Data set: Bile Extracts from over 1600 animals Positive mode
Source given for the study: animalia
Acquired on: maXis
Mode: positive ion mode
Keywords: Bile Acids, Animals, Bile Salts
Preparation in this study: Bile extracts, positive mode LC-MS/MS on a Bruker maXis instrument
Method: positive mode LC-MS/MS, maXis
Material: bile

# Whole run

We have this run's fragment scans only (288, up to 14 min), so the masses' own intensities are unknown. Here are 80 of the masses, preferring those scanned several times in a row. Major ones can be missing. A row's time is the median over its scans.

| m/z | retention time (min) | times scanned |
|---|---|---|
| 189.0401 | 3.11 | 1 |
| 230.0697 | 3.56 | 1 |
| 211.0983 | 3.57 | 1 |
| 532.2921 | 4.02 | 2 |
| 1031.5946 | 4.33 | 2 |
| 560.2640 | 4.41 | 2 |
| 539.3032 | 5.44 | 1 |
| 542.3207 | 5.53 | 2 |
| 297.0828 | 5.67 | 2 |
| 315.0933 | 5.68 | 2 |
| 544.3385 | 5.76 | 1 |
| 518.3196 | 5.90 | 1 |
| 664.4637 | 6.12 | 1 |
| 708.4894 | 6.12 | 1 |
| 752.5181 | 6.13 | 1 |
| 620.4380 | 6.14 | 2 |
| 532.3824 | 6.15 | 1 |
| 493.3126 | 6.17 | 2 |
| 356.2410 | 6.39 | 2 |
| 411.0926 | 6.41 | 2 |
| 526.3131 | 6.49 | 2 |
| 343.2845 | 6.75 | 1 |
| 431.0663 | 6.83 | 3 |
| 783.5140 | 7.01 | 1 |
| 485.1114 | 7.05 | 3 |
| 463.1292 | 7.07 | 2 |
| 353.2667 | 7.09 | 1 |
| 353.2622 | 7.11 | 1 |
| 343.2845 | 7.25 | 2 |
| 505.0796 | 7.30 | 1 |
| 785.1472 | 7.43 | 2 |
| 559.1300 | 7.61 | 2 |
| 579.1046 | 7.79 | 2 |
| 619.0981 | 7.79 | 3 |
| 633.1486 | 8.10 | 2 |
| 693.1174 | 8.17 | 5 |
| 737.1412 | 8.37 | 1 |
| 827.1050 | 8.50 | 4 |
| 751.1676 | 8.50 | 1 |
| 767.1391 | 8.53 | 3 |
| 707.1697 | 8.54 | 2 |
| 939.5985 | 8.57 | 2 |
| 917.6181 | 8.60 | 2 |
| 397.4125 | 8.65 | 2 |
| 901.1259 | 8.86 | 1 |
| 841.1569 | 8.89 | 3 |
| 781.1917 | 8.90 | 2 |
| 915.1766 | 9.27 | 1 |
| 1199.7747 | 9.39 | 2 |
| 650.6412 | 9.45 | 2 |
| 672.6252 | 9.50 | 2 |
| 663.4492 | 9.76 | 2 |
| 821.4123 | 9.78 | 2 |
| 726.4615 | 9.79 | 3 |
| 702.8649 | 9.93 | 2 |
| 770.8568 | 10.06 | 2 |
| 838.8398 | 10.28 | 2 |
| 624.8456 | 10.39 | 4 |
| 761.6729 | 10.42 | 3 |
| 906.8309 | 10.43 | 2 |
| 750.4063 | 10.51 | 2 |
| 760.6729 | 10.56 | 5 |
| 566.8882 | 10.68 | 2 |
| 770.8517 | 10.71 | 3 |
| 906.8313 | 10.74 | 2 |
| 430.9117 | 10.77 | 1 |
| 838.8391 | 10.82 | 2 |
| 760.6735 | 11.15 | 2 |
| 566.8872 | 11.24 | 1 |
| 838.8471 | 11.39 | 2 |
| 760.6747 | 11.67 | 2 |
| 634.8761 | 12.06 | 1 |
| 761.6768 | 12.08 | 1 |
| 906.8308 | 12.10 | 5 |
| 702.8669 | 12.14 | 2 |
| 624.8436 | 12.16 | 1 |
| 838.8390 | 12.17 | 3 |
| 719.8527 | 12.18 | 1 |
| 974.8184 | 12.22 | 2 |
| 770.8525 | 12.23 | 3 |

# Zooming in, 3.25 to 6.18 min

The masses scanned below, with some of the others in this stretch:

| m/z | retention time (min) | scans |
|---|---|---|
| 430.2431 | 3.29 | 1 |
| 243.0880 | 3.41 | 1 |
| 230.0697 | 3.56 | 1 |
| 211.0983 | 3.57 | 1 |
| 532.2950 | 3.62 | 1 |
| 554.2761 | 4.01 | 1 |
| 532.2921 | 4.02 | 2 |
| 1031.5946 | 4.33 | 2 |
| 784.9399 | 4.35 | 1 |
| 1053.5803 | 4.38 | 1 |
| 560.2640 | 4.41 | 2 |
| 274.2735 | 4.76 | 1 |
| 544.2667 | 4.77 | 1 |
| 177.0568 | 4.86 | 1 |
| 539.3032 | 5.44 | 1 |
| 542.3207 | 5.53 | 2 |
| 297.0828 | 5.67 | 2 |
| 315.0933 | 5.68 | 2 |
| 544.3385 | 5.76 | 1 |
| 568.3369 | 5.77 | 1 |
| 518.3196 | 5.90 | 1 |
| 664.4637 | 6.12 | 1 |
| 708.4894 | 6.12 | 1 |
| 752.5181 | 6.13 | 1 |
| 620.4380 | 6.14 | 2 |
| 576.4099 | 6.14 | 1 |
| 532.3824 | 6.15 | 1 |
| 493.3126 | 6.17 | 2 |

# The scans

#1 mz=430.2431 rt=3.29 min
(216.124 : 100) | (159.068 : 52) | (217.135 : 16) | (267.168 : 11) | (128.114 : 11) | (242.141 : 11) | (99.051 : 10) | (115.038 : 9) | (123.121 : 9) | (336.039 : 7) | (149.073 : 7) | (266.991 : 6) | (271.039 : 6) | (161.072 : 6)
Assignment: [M+H]+ of C21H35NO8, probably COC(=O)CCC(=O)OCCN1C(C)(C)CC(OC(=O)CCC(=O)OC)CC1(C)C. This scan alone may not settle the call.
Chance of each structure for C21H35NO8 [M+H]+: COC(=O)CCC(=O)OCCN1C(C)(C)CC(OC(=O)CCC(=O)OC)CC1(C)C (72%) | something else (28%)
Fragment ions: 115.038 C5H7O3+ (*C(=O)CCC(=O)OC) | 216.124 C10H18NO4+ | 242.141 C12H20NO4+

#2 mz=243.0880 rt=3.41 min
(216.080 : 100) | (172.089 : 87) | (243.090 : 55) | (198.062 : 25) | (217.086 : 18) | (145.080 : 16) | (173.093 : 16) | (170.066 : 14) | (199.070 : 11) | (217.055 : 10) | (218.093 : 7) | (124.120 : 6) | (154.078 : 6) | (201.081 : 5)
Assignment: [M+H]+ of C12H10N4O2, probably lumichrome, Cc1cc2nc3[nH]c(=O)[nH]c(=O)c3nc2cc1C. Much of the strong signal is not assigned to this ion.

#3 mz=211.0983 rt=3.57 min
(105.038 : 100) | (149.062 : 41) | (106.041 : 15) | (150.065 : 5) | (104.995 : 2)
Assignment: Ranked ion formulas (unconfirmed): C8H19O4S+, score 0.09. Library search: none.

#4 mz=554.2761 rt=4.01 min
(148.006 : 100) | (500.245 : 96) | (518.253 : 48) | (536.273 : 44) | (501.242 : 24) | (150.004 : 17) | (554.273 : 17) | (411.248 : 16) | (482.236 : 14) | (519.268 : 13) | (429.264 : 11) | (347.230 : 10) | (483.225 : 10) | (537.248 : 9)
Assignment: Likely formula C26H45NO8S ([M+Na]+, ion C26H45NNaO8S+). Class: Steroids and steroid derivatives. This scan alone may not settle the call.
Fragment ions: 148.006 C4H6NO3S+ | 150.004 C3H4NO6+ | 537.248 C26H42NaO8S+ (NH3 lost) | 554.273 C26H45NNaO8S+ precursor

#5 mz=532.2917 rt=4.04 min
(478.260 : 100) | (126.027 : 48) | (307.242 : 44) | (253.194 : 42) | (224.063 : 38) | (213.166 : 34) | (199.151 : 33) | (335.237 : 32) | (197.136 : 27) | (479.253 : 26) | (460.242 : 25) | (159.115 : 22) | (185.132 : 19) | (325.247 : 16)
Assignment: Elutes with scan 4, and the two masses fit one molecule, C26H45NO8S, as [M+Na]+ there and [M+H]+ here. The ion is then C26H46NO8S+.
Chance of each structure for C26H45NO8S [M+H]+: CC(CC(O)C(=O)NCCS(=O)(=O)O)C1CCC2C3C(O)CC4CC(O)CCC4(C)C3CC(O)C12C (45%) | CC(CC(O)C(=O)NCCS(=O)(=O)O)C1CC(O)C2C3C(O)CC4CC(O)CCC4(C)C3CCC12C (7%) | something else (48%)
Fragment ions: 159.115 C12H15+ | 185.132 C14H17+ | 197.136 C12H21S+ | 199.151 C12H23S+ | 213.166 C13H25S+ | 253.194 C19H25+ | 478.260 C26H40NO5S+ (3 H2O lost)

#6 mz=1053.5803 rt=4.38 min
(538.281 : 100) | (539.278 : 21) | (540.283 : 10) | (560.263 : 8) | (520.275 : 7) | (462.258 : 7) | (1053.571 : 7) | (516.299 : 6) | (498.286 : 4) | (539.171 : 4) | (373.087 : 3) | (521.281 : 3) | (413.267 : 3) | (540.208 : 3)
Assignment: Ion formula C52H90N2NaO14S2+; adduct and structure open. This scan alone may not settle the call. Much of the strong signal is not assigned to this ion.

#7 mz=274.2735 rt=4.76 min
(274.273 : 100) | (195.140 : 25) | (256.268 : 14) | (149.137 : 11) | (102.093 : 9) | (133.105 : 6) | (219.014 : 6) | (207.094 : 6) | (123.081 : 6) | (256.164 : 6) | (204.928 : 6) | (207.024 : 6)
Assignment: Best ion formula, uncertain: C16H36NO2+. This scan alone may not settle the call.

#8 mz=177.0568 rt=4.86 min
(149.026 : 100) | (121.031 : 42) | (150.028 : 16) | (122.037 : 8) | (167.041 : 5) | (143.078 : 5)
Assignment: Precursor loses C2H4 to 149.026. Ranked ion formulas (unconfirmed): C7H13O3S+, score 0.22. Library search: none.

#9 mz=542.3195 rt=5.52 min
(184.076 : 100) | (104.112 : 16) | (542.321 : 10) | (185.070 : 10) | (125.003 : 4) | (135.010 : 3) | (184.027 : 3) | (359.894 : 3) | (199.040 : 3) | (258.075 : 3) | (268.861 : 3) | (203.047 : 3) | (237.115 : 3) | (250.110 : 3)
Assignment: A weak lead: LPC 20:5, C28H48NO7P, [M+H]+. This scan alone may not settle the call.
Fragment ions: 184.076 C12H10NO+ | 542.321 C28H49NO7P+ precursor

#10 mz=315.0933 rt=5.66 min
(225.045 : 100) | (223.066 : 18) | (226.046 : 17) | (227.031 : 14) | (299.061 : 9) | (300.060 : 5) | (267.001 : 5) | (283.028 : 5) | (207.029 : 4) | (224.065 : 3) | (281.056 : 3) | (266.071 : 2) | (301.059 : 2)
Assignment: Reads as siloxane background ion.

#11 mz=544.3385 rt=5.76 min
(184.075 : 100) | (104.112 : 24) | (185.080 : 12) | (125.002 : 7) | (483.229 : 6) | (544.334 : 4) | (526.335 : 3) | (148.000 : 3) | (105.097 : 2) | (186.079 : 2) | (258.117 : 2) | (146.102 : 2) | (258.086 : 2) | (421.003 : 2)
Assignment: Probably LPC 20:4, C28H50NO7P, as [M+H]+.

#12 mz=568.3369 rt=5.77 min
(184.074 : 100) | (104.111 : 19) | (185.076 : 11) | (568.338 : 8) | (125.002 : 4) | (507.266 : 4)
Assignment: Probably LPC 22:6, C30H50NO7P, as [M+H]+.

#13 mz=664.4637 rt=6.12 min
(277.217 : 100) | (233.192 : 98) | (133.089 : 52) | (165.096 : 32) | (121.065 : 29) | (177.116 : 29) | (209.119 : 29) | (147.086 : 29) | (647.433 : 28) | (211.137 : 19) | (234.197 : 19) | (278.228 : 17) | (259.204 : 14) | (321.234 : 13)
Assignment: Best ion formula, uncertain: C34H66NO11+.
Fragment ions: 121.065 C8H9O+ | 209.119 C12H17O3+ | 233.192 C16H25O+ | 259.204 C18H27O+ | 277.217 C18H29O2+ | 647.433 C34H63O11+ (NH3 lost)

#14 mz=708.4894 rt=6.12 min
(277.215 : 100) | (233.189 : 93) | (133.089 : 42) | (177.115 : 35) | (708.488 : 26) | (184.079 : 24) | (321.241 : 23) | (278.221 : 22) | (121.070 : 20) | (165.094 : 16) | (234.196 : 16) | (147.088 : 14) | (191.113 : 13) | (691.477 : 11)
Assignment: Best ion formula, uncertain: C36H70NO12+. This scan alone may not settle the call.
Fragment ions: 184.079 C5H14NO6+ | 233.189 C16H25O+ | 277.215 C18H29O2+ | 321.241 C20H33O3+ | 708.488 C36H70NO12+ precursor

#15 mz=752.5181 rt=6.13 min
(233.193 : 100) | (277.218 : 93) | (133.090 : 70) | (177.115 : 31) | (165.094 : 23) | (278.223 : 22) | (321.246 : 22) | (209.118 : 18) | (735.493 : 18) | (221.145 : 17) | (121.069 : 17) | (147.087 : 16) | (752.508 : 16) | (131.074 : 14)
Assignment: Ion formula C38H74NO13+; adduct and structure open.
Fragment ions: 209.118 C12H17O3+ | 277.218 C18H29O2+ | 735.493 C38H71O13+ (NH3 lost) | 752.508 C38H74NO13+ precursor

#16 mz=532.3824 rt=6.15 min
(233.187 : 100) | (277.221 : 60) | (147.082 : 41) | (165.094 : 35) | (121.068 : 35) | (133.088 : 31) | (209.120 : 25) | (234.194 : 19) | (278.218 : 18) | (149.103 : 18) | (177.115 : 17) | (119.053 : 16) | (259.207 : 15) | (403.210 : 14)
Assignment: Ion formula C28H54NO8+; adduct and structure open. Class: Benzene and substituted derivatives. This scan alone may not settle the call.
Fragment ions: 147.082 C10H11O+ | 233.187 C16H25O+ | 259.207 C18H27O+

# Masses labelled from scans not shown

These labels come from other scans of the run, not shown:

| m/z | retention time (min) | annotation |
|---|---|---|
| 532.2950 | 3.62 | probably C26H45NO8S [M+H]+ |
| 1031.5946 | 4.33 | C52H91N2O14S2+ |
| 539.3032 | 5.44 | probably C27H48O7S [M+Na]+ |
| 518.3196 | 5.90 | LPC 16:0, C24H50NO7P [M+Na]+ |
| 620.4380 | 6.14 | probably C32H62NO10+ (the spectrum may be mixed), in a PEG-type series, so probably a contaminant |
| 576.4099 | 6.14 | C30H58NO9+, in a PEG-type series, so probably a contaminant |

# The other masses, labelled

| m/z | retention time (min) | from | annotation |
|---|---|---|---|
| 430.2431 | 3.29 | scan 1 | likely COC(=O)CCC(=O)OCCN1C(C)(C)CC(OC(=O)CCC(=O)OC)CC1(C)C, C21H35NO8 [M+H]+, usually a lab contaminant |
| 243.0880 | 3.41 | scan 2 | likely lumichrome, C12H10N4O2 [M+H]+ (the spectrum may be mixed) |
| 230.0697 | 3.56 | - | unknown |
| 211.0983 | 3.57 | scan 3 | unknown |
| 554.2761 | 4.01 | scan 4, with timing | probably [M+Na]+ of the molecule that gives 532.2921 (C26H45NO8S) |
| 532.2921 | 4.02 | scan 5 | probably C26H45NO8S [M+H]+ |
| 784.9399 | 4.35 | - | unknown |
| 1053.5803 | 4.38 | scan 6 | probably C52H90N2NaO14S2+ (the spectrum may be mixed) |
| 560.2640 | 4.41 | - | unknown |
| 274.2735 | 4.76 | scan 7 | tentatively C16H36NO2+ |
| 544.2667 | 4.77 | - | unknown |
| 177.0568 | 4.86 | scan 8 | unknown |
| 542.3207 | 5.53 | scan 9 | tentatively LPC 20:5, C28H48NO7P [M+H]+ |
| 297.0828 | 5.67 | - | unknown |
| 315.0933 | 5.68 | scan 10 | probably a siloxane background ion |
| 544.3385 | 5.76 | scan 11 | likely LPC 20:4, C28H50NO7P [M+H]+ |
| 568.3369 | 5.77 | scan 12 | likely LPC 22:6, C30H50NO7P [M+H]+ |
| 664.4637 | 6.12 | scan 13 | tentatively C34H66NO11+, in a PEG-type series, so probably a contaminant |
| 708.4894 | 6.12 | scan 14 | tentatively C36H70NO12+, in a PEG-type series, so probably a contaminant |
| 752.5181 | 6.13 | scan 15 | C38H74NO13+, in a PEG-type series, so probably a contaminant |
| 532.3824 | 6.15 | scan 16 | probably C28H54NO8+, in a PEG-type series, so probably a contaminant |
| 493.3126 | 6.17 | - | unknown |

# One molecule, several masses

- At 4.02 min, 2 masses probably come from one molecule, C26H45NO8S: 532.2921 [M+H]+ and 554.2761 [M+Na]+.